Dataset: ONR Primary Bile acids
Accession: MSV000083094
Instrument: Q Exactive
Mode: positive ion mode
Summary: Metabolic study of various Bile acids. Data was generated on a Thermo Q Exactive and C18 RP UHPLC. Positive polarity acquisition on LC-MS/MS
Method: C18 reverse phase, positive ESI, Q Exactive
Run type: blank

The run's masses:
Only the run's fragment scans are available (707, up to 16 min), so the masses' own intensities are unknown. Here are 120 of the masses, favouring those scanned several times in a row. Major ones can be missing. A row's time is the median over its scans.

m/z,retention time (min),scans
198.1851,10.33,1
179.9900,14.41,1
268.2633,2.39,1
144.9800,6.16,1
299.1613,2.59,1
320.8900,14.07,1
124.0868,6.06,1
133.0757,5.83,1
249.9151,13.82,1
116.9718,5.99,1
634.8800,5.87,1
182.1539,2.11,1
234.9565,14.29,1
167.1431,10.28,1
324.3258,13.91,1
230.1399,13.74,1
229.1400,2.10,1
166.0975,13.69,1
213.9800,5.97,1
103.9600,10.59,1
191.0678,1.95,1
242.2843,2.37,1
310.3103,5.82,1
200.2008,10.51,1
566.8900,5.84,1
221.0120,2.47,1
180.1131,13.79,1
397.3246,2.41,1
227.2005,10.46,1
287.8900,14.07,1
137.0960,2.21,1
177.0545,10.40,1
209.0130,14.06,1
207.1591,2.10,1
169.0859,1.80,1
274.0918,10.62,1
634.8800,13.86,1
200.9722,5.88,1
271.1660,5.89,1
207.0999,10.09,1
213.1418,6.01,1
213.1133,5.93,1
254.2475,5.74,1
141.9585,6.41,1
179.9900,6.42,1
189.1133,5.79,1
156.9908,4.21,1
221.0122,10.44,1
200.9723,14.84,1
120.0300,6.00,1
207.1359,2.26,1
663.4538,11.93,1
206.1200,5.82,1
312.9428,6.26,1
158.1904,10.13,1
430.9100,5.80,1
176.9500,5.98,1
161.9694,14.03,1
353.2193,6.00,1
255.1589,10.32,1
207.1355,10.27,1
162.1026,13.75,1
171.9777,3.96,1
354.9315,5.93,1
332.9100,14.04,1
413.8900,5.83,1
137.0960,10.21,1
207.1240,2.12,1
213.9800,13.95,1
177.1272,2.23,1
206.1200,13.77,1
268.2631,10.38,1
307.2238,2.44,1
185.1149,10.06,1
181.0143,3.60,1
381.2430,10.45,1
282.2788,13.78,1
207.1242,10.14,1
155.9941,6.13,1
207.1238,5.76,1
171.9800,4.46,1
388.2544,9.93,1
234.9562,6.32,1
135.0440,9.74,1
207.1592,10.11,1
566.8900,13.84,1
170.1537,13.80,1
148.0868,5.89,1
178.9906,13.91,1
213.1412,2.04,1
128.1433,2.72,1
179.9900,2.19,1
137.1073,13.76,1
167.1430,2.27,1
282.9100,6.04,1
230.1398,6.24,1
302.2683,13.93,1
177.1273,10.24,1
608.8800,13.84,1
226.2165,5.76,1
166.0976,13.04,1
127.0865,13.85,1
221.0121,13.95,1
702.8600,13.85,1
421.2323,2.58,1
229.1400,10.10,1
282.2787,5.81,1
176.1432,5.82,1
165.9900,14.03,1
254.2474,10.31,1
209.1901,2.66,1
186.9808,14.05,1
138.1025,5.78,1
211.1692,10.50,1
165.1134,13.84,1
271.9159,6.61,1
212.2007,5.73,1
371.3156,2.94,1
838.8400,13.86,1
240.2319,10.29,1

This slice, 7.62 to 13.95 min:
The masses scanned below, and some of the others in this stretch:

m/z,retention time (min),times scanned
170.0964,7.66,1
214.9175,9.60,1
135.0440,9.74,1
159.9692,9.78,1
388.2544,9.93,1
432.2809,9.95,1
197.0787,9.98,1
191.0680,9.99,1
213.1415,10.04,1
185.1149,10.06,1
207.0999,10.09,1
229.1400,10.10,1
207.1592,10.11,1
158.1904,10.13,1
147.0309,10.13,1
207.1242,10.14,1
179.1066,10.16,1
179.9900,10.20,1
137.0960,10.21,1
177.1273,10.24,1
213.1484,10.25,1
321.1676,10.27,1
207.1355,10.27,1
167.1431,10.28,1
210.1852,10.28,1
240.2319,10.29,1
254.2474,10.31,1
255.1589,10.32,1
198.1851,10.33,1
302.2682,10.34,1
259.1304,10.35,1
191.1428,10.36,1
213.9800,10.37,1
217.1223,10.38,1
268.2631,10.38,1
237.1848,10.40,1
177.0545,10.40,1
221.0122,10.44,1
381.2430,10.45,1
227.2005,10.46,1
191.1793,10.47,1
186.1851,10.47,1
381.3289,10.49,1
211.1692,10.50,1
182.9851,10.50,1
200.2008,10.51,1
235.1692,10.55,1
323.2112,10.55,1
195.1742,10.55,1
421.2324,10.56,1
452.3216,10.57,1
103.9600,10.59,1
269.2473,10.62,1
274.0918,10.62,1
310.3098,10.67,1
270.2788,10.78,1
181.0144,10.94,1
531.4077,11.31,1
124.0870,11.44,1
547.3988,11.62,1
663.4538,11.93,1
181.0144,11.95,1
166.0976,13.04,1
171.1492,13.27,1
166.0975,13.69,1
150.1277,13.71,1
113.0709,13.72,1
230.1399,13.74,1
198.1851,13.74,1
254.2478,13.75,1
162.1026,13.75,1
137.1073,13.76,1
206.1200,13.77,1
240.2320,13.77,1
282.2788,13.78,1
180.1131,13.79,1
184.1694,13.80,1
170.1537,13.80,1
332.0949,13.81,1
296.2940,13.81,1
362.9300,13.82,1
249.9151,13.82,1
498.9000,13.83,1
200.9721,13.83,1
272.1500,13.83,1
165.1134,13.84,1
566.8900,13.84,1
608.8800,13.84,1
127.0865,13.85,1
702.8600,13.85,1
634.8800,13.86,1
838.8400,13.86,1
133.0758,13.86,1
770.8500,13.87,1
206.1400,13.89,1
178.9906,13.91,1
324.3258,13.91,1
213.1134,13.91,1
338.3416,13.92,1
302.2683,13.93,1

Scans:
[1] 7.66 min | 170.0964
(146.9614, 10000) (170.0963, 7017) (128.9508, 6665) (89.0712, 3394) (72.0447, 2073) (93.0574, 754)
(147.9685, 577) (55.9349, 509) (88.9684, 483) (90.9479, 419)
Tentative composition C12H12N+. Much of the strong signal is not assigned to this ion.

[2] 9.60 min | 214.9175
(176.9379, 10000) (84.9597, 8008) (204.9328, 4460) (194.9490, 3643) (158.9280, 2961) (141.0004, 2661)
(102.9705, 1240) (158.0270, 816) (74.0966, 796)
Likely inorganic or metal-containing ion.

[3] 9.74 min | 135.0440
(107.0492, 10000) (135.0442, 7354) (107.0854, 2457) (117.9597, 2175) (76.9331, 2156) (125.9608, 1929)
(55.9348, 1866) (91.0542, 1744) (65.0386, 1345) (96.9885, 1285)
Composition C8H7O2+; not identified further. Possibly formed in the source.
Fragment ions:
135.0442: precursor
107.0492: C7H7O+ (CO lost)
91.0542: C7H7+ (CO2 lost)
65.0386: C5H5+ (C3H2O2 lost)

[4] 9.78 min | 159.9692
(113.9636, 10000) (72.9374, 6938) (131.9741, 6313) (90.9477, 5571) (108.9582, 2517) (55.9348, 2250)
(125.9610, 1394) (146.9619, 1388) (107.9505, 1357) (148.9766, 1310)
Likely inorganic or metal-containing ion.

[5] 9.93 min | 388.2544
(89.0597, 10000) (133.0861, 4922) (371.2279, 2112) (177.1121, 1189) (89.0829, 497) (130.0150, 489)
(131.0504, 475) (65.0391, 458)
Octaethylene glycol, OCCOCCOCCOCCOCCOCCOCCOCCO or a close isomer (C16H34O9, [M+NH4]+). Likely class: Organooxygen compounds.
Fragment ions:
371.2279: C16H35O9+ (NH3 lost)
177.1121: C8H17O4+
133.0861: C6H13O3+
89.0597: C4H9O2+
65.0391: C5H5+
Structure candidates for C16H34O9 [M+NH4]+, most likely first:
Octaethylene glycol, OCCOCCOCCOCCOCCOCCOCCOCCO (0.45)
not listed (0.55)

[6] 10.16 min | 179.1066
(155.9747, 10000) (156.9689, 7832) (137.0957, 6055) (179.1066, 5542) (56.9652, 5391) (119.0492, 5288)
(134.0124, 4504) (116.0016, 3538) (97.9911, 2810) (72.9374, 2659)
Likely formula C11H14O2 ([M+H]+, ion C11H15O2+).

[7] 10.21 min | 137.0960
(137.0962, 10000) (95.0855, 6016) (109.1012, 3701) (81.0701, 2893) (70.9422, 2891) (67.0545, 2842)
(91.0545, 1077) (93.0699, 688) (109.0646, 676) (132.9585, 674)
Composition C9H13O+; not identified further.
Fragment ions:
137.0962: precursor
109.1012: C8H13+ (CO lost)
109.0646: C7H9O+ (C2H4 lost)
95.0855: C7H11+ (C2H2O lost)
93.0699: C7H9+ (C2H4O lost)
91.0545: C7H7+ (C2H6O lost)
81.0701: C6H9+ (C3H4O lost)
67.0545: C5H7+ (C4H6O lost)

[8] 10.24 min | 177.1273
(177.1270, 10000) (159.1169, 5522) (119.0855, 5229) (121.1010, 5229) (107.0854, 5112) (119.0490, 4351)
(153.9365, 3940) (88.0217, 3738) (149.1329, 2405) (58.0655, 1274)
Composition C12H17O+; not identified further.
Fragment ions:
177.1270: precursor
159.1169: C12H15+ (H2O lost)
149.1329: C11H17+ (CO lost)
121.1010: C9H13+ (C3H4O lost)
119.0855: C9H11+ (C3H6O lost)
119.0490: C8H7O+ (C4H10 lost)
107.0854: C8H11+ (C4H6O lost)

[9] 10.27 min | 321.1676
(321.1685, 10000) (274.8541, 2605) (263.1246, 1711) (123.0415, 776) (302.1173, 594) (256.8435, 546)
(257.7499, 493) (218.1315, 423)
Likely formula C16H26O5 ([M+Na]+, ion C16H26NaO5+).

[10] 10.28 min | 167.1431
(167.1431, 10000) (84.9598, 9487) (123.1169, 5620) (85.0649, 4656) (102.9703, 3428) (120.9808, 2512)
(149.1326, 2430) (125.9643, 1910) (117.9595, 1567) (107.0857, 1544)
Likely formula C11H18O ([M+H]+, ion C11H19O+).

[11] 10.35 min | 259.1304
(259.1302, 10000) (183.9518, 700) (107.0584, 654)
Composition C14H20NaO3+; not identified further. Another ion of the same compound would help confirm this.

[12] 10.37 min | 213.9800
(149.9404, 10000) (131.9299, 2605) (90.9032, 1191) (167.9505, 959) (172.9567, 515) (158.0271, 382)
Likely inorganic or metal-containing ion.

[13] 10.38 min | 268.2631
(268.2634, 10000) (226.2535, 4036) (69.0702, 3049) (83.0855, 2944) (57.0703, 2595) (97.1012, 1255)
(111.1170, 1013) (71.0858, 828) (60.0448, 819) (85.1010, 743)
Likely formula C17H33NO ([M+H]+, ion C17H34NO+).
Fragment ions:
268.2634: precursor
226.2535: C15H32N+ (C2H2O lost)
111.1170: C8H15+ (C9H19NO lost)
97.1012: C7H13+ (C10H21NO lost)
85.1010: C6H13+ (C11H21NO lost)
83.0855: C6H11+ (C11H23NO lost)
71.0858: C5H11+ (C12H23NO lost)
69.0702: C5H9+ (C12H25NO lost)
60.0448: C2H6NO+
57.0703: C4H9+
Structure candidates for C17H33NO [M+H]+, most likely first:
N-[(E)-pentadec-2-enyl]acetamide, CCCCCCCCCCCCC=CCNC(C)=O (0.26)
not listed (0.74)

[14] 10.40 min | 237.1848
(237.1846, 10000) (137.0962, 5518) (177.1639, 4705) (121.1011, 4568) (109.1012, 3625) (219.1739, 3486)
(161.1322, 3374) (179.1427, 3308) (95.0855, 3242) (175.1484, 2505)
Composition C15H25O2+; not identified further. Likely class: Prenol lipids.
Fragment ions:
237.1846: precursor
219.1739: C15H23O+ (H2O lost)
179.1427: C12H19O+ (C3H6O lost)
177.1639: C13H21+ (C2H4O2 lost)
175.1484: C13H19+ (C2H6O2 lost)
161.1322: C12H17+ (C3H8O2 lost)
137.0962: C9H13O+ (C6H12O lost)
121.1011: C9H13+ (C6H12O2 lost)
109.1012: C8H13+ (C7H12O2 lost)
95.0855: C7H11+ (C8H14O2 lost)

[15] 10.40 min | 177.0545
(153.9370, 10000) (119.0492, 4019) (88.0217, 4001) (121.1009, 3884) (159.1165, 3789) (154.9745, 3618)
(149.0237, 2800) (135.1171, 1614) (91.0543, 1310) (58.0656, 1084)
Tentative composition C10H9O3+. This spectrum alone may not be enough to confirm it. Much of the strong signal is not assigned to this ion.

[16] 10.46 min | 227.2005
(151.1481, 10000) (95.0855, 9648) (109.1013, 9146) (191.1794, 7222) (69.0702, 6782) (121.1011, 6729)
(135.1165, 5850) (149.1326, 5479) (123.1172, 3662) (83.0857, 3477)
Likely formula C14H26O2 ([M+H]+, ion C14H27O2+).
Fragment ions:
191.1794: C14H23+ (2 H2O lost)
151.1481: C11H19+ (C3H8O2 lost)
149.1326: C11H17+
123.1172: C9H15+ (C5H12O2 lost)
121.1011: C9H13+
109.1013: C8H13+ (C6H14O2 lost)
95.0855: C7H11+ (C7H16O2 lost)
83.0857: C6H11+ (C8H16O2 lost)
69.0702: C5H9+ (C9H18O2 lost)

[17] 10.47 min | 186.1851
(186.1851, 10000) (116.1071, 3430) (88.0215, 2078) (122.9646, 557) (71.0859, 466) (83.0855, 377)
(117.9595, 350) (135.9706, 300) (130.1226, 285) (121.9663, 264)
Likely formula C11H23NO ([M+H]+, ion C11H24NO+).
Fragment ions:
186.1851: precursor
130.1226: C7H16NO+ (C4H8 lost)
116.1071: C6H14NO+ (C5H10 lost)
83.0855: C6H11+ (C5H13NO lost)
71.0859: C5H11+ (C6H13NO lost)
Structure candidates for C11H23NO [M+H]+, most likely first:
CCC(C)CNC(=O)C(C)C(C)C (in silico) (0.12)
N-[(2S)-2-methylbutyl]hexanamide, CCCCCC(=O)NCC(C)CC (0.08)
3-methyl-N-(2-methylbutyl)pentanamide, CCC(C)CNC(=O)CC(C)CC (0.08)
N-pentylhexanamide, CCCCCNC(=O)CCCCC (0.07)
not listed (0.65)

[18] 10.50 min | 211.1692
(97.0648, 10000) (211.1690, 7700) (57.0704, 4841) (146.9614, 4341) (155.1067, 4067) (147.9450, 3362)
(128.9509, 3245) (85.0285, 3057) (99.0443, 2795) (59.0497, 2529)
Likely formula C13H22O2 ([M+H]+, ion C13H23O2+).
Fragment ions:
211.1690: precursor
155.1067: C9H15O2+ (C4H8 lost)
99.0443: C5H7O2+ (C8H16 lost)
97.0648: C6H9O+ (C7H14O lost)
85.0285: C4H5O2+ (C9H18 lost)
59.0497: C3H7O+ (C10H16O lost)
57.0704: C4H9+ (C9H14O2 lost)

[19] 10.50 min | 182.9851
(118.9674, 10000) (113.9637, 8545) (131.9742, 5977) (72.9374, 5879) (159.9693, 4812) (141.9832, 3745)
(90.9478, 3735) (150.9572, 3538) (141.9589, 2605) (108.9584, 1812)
Likely inorganic or metal-containing ion.

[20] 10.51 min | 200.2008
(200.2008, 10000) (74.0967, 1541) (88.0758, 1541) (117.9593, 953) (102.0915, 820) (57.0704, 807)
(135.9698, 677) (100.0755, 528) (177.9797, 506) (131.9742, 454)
Likely formula C12H25NO ([M+H]+, ion C12H26NO+). Likely class: Fatty Acyls.
Fragment ions:
200.2008: precursor
102.0915: C5H12NO+ (C7H14 lost)
100.0755: C5H10NO+ (C7H16 lost)
88.0758: C4H10NO+ (C8H16 lost)
74.0967: C4H12N+ (C8H14O lost)
57.0704: C4H9+ (C8H17NO lost)
Structure candidates for C12H25NO [M+H]+, most likely first:
N,N-diethyloctanamide, CCCCCCCC(=O)N(CC)CC (0.09)
Dodecanamide, CCCCCCCCCCCC(N)=O (0.07)
not listed (0.84)

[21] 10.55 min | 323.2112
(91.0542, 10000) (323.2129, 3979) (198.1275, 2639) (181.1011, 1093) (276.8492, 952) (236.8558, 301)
Likely formula C21H26N2O ([M+H]+, ion C21H27N2O+). Likely class: Benzene and substituted derivatives.
Fragment ions:
323.2129: precursor
198.1275: C14H16N+ (C7H11NO lost)
181.1011: C14H13+ (C7H14N2O lost)
91.0542: C7H7+
Structure candidates for C21H26N2O [M+H]+, most likely first:
3-Cyclohexyl-1,1-dibenzylurea, O=C(NC1CCCCC1)N(Cc1ccccc1)Cc1ccccc1 (0.35)
not listed (0.65)

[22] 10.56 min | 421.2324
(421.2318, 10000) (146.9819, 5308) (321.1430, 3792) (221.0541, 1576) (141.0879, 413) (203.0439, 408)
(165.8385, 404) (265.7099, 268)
Likely formula C18H39O7P ([M+Na]+, ion C18H39NaO7P+).
Fragment ions:
421.2318: precursor
321.1430: C12H27NaO6P+ (C6H12O lost)
221.0541: C6H15NaO5P+
203.0439: C6H13NaO4P+
146.9819: C2H5NaO4P+
141.0879: C6H14NaO2+

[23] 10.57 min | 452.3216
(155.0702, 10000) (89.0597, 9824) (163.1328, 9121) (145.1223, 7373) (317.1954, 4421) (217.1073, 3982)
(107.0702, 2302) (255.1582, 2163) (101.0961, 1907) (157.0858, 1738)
Bis[2-(2-butoxyethoxy)ethyl] hexandioate, CCCCOCCOCCOC(=O)CCCCC(=O)OCCOCCOCCCC or a close isomer (C22H42O8, [M+NH4]+).
Fragment ions:
217.1073: C10H17O5+
163.1328: C8H19O3+
157.0858: C8H13O3+
155.0702: C8H11O3+
145.1223: C8H17O2+
107.0702: C4H11O3+
101.0961: C6H13O+
89.0597: C4H9O2+
Structure candidates for C22H42O8 [M+NH4]+, most likely first:
Bis[2-(2-butoxyethoxy)ethyl] hexandioate, CCCCOCCOCCOC(=O)CCCCC(=O)OCCOCCOCCCC (0.36)
bis[2-(2-butoxyethoxy)ethyl] 2-propylpropanedioate, CCCCOCCOCCOC(=O)C(CCC)C(=O)OCCOCCOCCCC (0.03)
not listed (0.61)

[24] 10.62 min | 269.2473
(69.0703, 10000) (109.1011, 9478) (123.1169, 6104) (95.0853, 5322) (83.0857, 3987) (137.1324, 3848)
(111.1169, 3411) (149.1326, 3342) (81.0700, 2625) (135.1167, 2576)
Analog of FA 16:1; mass difference +14.0157, +CH2. Likely C17H32O2, observed as [M+H]+. Reads as one more CH2 (methylated form or homolog). Treat the relationship as a lead only.
Fragment ions:
137.1324: C10H17+ (C7H16O2 lost)
135.1167: C10H15+
123.1169: C9H15+ (C8H18O2 lost)
111.1169: C8H15+ (C9H18O2 lost)
109.1011: C8H13+ (C9H20O2 lost)
95.0853: C7H11+ (C10H22O2 lost)
83.0857: C6H11+ (C11H22O2 lost)
81.0700: C6H9+ (C11H24O2 lost)
69.0703: C5H9+

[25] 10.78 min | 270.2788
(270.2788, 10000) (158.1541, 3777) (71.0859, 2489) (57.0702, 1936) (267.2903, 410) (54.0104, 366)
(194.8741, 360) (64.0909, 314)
Likely formula C17H35NO ([M+H]+, ion C17H36NO+).
Fragment ions:
270.2788: precursor
158.1541: C9H20NO+ (C8H16 lost)
71.0859: C5H11+ (C12H25NO lost)
57.0702: C4H9+
Structure candidates for C17H35NO [M+H]+, most likely first:
N,N-bis(2-ethylhexyl)formamide, CCCCC(CC)CN(C=O)CC(CC)CCCC (0.15)
N,N-dioctylformamide, CCCCCCCCN(C=O)CCCCCCCC (0.06)
N-octylnonanamide, CCCCCCCCNC(=O)CCCCCCCC (0.04)
not listed (0.75)

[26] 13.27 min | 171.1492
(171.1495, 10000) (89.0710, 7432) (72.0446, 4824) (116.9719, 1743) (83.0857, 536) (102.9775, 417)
Likely formula C9H18N2O ([M+H]+, ion C9H19N2O+).
Fragment ions:
171.1495: precursor
89.0710: C3H9N2O+ (C6H10 lost)
83.0857: C6H11+ (C3H8N2O lost)
72.0446: C3H6NO+ (C6H13N lost)
Structure candidates for C9H18N2O [M+H]+, most likely first:
3-Cyclohexyl-1,1-dimethylurea, CN(C)C(=O)NC1CCCCC1 (0.26)
not listed (0.74)

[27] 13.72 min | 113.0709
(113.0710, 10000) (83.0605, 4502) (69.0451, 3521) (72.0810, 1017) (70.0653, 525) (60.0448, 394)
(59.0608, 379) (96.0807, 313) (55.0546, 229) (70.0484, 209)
Composition C5H9N2O+; not identified further.
Fragment ions:
113.0710: precursor
83.0605: C4H7N2+ (CH2O lost)
70.0653: C4H8N+ (HNCO lost)
69.0451: C3H5N2+ (C2H4O lost)
60.0448: C2H6NO+ (C3H3N lost)
59.0608: C2H7N2+ (C3H2O lost)
55.0546: C4H7+ (CH2N2O lost)

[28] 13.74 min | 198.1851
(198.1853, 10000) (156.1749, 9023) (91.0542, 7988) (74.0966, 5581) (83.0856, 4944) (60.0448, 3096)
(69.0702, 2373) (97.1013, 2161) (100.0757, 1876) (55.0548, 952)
Likely formula C12H23NO ([M+H]+, ion C12H24NO+).
Fragment ions:
198.1853: precursor
156.1749: C10H22N+ (C2H2O lost)
100.0757: C5H10NO+ (C7H14 lost)
97.1013: C7H13+ (C5H11NO lost)
91.0542: C7H7+
83.0856: C6H11+ (C6H13NO lost)
74.0966: C4H12N+ (C8H12O lost)
69.0702: C5H9+ (C7H15NO lost)
60.0448: C2H6NO+ (C10H18 lost)
55.0548: C4H7+ (C8H17NO lost)

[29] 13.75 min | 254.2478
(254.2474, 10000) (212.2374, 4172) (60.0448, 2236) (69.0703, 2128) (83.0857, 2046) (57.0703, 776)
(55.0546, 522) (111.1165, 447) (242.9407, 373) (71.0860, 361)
Composition C16H32NO+; not identified further.
Fragment ions:
254.2474: precursor
212.2374: C14H30N+ (C2H2O lost)
111.1165: C8H15+ (C8H17NO lost)
83.0857: C6H11+ (C10H21NO lost)
71.0860: C5H11+ (C11H21NO lost)
69.0703: C5H9+ (C11H23NO lost)
60.0448: C2H6NO+ (C14H26 lost)
57.0703: C4H9+ (C12H23NO lost)
55.0546: C4H7+ (C12H25NO lost)

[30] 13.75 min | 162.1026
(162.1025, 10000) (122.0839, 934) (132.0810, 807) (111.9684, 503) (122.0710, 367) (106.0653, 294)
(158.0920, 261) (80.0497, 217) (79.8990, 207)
Composition C9H12N3+; not identified further.
Fragment ions:
162.1025: precursor
122.0839: C7H10N2+•
122.0710: C6H8N3+ (C3H4 lost)
106.0653: C7H8N+ (C2H4N2 lost)
80.0497: C5H6N+ (C4H6N2 lost)

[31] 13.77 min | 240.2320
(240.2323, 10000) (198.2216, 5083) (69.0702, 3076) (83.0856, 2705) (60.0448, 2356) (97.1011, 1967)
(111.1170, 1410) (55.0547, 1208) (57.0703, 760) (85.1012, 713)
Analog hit: N-(10-hydroxy-10-methylundecyl)acetamide | CC(=O)NCCCCCCCCCC(C)(C)O | [M+H-H2O]+ | delta +14.0157 | +CH2. Ion formula C15H30NO+. Suggests one more CH2 (methylated form or homolog). The formula is firmer than the structure.
Fragment ions:
240.2323: precursor
198.2216: C13H28N+ (C2H2O lost)
111.1170: C8H15+ (C7H15NO lost)
97.1011: C7H13+ (C8H17NO lost)
85.1012: C6H13+ (C9H17NO lost)
83.0856: C6H11+ (C9H19NO lost)
69.0702: C5H9+ (C10H21NO lost)
60.0448: C2H6NO+ (C13H24 lost)
57.0703: C4H9+ (C11H21NO lost)
55.0547: C4H7+ (C11H23NO lost)

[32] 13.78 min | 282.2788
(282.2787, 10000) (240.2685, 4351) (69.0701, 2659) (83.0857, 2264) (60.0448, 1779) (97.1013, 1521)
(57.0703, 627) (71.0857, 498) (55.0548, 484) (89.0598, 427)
Composition C18H36NO+; not identified further.
Fragment ions:
282.2787: precursor
240.2685: C16H34N+ (C2H2O lost)
97.1013: C7H13+ (C11H23NO lost)
83.0857: C6H11+ (C12H25NO lost)
71.0857: C5H11+
69.0701: C5H9+
60.0448: C2H6NO+
57.0703: C4H9+
55.0548: C4H7+
Structure candidates, most likely first:
N-[(E)-hexadec-2-enyl]acetamide, CCCCCCCCCCCCCC=CCNC(C)=O as [M+H]+ (0.26)
N-[(2S,3R)-3-hydroxyhexadecan-2-yl]acetamide, CCCCCCCCCCCCCC(O)C(C)NC(C)=O as [M+H-H2O]+ (0.08)
not listed (0.66)

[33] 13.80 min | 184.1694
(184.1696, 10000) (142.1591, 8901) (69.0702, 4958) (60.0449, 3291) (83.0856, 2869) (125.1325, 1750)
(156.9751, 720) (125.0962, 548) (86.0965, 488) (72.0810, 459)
Composition C11H22NO+; not identified further.
Fragment ions:
184.1696: precursor
142.1591: C9H20N+ (C2H2O lost)
125.1325: C9H17+ (C2H5NO lost)
125.0962: C8H13O+ (C3H9N lost)
86.0965: C5H12N+ (C6H10O lost)
83.0856: C6H11+ (C5H11NO lost)
72.0810: C4H10N+ (C7H12O lost)
69.0702: C5H9+ (C6H13NO lost)
60.0449: C2H6NO+ (C9H16 lost)

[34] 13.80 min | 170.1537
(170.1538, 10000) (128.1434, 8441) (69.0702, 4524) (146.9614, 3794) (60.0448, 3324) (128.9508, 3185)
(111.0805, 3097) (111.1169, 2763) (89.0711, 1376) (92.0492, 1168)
Composition C10H20NO+; not identified further.
Fragment ions:
170.1538: precursor
128.1434: C8H18N+ (C2H2O lost)
111.1169: C8H15+ (C2H5NO lost)
111.0805: C7H11O+ (C3H9N lost)
69.0702: C5H9+ (C5H11NO lost)
60.0448: C2H6NO+ (C8H14 lost)

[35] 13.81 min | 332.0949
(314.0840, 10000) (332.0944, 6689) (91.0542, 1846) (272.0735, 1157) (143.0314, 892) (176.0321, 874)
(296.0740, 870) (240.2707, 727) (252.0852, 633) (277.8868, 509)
C11H19NO9, [M+Na]+: N-acetylneuraminate or an isomer (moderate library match). OCC(O)C(O)C1OC(O)(C(=O)O)CC(O)C1N=C(C)O.
Fragment ions:
332.0944: precursor
314.0840: C11H17NNaO8+ (H2O lost)
272.0735: C9H15NNaO7+ (C2H4O2 lost)
252.0852: C10H15NNaO5+ (CH4O4 lost)
143.0314: C4H8NaO4+ (C7H11NO5 lost)

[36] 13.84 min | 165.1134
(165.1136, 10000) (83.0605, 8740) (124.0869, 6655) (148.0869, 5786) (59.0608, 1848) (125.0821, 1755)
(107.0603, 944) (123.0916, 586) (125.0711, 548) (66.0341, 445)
Composition C8H13N4+; not identified further.
Fragment ions:
165.1136: precursor
148.0869: C8H10N3+ (NH3 lost)
125.0821: C5H9N4+ (C3H4 lost)
124.0869: C6H10N3+ (C2H3N lost)
123.0916: C7H11N2+ (CH2N2 lost)
107.0603: C6H7N2+ (C2H6N2 lost)
83.0605: C4H7N2+ (C4H6N2 lost)
66.0341: C4H4N+ (C4H9N3 lost)
59.0608: C2H7N2+ (C6H6N2 lost)

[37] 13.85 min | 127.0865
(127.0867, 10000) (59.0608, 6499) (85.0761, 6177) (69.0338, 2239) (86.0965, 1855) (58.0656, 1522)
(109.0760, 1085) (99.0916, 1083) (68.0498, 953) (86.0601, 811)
Composition C6H11N2O+; not identified further.
Fragment ions:
127.0867: precursor
109.0760: C6H9N2+ (H2O lost)
99.0916: C5H11N2+ (CO lost)
86.0601: C4H8NO+ (C2H3N lost)
85.0761: C4H9N2+ (C2H2O lost)
69.0338: C4H5O+ (C2H6N2 lost)
68.0498: C4H6N+ (C2H5NO lost)
59.0608: C2H7N2+ (C4H4O lost)
58.0656: C3H8N+ (C3H3NO lost)

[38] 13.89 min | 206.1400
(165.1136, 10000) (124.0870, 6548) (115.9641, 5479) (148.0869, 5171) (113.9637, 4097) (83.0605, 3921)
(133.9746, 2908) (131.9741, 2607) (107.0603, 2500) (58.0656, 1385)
Composition C10H16N5+; not identified further.
Fragment ions:
165.1136: C8H13N4+ (C2H3N lost)
148.0869: C8H10N3+ (C2H6N2 lost)
124.0870: C6H10N3+ (C4H6N2 lost)
107.0603: C6H7N2+ (C4H9N3 lost)
83.0605: C4H7N2+ (C6H9N3 lost)
58.0656: C3H8N+ (C7H8N4 lost)

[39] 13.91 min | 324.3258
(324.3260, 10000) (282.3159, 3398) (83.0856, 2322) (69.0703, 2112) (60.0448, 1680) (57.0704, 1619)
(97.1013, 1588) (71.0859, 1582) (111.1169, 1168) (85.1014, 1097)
Composition C21H42NO+; not identified further.
Fragment ions:
324.3260: precursor
282.3159: C19H40N+ (C2H2O lost)
111.1169: C8H15+
97.1013: C7H13+
85.1014: C6H13+
83.0856: C6H11+
71.0859: C5H11+
69.0703: C5H9+
60.0448: C2H6NO+
57.0704: C4H9+

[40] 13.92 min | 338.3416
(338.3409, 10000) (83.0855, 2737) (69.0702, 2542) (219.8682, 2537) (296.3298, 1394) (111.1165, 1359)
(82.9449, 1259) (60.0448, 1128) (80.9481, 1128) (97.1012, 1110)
Composition C22H44NO+; not identified further.
Fragment ions:
338.3409: precursor
111.1165: C8H15+
97.1012: C7H13+
83.0855: C6H11+
69.0702: C5H9+
60.0448: C2H6NO+

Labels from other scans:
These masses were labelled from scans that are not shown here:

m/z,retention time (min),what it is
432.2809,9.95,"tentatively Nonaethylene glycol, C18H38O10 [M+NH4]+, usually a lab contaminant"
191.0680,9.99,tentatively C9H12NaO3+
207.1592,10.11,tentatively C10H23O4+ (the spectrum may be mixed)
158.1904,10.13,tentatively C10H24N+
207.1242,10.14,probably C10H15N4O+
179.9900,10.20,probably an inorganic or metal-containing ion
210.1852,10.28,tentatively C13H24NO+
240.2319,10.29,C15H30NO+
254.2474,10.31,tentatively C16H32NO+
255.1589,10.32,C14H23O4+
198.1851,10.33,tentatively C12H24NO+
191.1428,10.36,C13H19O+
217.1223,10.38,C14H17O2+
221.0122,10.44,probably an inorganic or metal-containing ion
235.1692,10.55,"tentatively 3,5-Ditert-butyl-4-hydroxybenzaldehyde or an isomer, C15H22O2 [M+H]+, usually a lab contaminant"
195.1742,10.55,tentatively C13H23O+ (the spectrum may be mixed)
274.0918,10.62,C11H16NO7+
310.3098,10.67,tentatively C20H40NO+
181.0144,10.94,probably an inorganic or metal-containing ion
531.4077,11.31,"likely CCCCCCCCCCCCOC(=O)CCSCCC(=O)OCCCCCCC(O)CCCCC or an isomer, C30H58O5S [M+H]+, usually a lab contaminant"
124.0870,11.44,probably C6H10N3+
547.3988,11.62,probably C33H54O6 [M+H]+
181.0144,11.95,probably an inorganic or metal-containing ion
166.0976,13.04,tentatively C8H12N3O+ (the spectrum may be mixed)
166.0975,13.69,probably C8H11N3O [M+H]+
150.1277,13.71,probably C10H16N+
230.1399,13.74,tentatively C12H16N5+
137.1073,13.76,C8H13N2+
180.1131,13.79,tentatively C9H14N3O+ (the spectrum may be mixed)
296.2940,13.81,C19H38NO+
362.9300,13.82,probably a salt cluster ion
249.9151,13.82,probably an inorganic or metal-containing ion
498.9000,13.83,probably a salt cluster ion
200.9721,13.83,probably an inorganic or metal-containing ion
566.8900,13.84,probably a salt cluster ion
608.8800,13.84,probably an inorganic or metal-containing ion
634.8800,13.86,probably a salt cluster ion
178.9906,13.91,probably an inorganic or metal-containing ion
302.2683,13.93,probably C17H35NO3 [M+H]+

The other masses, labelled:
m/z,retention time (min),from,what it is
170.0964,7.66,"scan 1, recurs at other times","tentatively C12H12N+ (the spectrum may be mixed) (perhaps background, or a peak's tail)"
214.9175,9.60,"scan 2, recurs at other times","probably an inorganic or metal-containing ion (perhaps background, or a peak's tail)"
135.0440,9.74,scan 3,C8H7O2+
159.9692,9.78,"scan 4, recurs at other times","probably an inorganic or metal-containing ion (perhaps background, or a peak's tail)"
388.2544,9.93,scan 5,"Octaethylene glycol or an isomer, C16H34O9 [M+NH4]+, usually a lab contaminant"
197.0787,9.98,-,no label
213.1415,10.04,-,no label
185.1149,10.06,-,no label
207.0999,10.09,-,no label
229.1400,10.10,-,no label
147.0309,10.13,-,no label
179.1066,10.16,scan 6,probably C11H14O2 [M+H]+
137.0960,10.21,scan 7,C9H13O+
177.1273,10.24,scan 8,C12H17O+
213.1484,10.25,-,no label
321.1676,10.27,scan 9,probably C16H26O5 [M+Na]+
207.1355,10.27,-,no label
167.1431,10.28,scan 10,probably C11H18O [M+H]+
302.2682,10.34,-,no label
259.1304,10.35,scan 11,probably C14H20NaO3+
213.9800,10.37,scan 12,probably an inorganic or metal-containing ion
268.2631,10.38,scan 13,probably C17H33NO [M+H]+
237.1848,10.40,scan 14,C15H25O2+
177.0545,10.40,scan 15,tentatively C10H9O3+ (the spectrum may be mixed)
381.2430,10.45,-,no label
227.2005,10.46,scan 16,probably C14H26O2 [M+H]+
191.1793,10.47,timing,probably [M+H-2H2O]+ of the molecule that gives 227.2005 (C14H26O2)
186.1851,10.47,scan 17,probably C11H23NO [M+H]+
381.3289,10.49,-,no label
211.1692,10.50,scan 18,probably C13H22O2 [M+H]+
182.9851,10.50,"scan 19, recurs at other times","probably an inorganic or metal-containing ion (perhaps background, or a peak's tail)"
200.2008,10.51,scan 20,probably C12H25NO [M+H]+
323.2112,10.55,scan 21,probably C21H26N2O [M+H]+
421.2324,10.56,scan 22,probably C18H39O7P [M+Na]+
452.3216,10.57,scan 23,"Bis[2-(2-butoxyethoxy)ethyl] hexandioate or an isomer, C22H42O8 [M+NH4]+, usually a lab contaminant"
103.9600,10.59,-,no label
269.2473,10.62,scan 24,probably C17H32O2 [M+H]+
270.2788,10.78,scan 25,probably C17H35NO [M+H]+
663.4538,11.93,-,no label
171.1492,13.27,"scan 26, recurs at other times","probably C9H18N2O [M+H]+ (perhaps background, or a peak's tail)"
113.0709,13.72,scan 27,C5H9N2O+
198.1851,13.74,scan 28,probably C12H23NO [M+H]+
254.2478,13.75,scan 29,C16H32NO+
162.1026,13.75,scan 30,C9H12N3+
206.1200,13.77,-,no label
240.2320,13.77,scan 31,C15H30NO+
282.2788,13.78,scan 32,C18H36NO+
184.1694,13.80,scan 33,C11H22NO+
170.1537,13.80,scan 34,C10H20NO+
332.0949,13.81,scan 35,"tentatively N-acetylneuraminate or an isomer, C11H19NO9 [M+Na]+"
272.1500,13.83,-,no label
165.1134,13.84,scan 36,C8H13N4+
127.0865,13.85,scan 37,C6H11N2O+
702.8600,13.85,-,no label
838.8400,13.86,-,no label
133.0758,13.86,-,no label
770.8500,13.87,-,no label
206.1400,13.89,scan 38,C10H16N5+
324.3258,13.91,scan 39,C21H42NO+
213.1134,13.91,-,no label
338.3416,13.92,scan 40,C22H44NO+

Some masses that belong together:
- At 10.46 min, 2 masses probably come from one molecule, C14H26O2: 227.2005 [M+H]+ and 191.1793 [M+H-2H2O]+.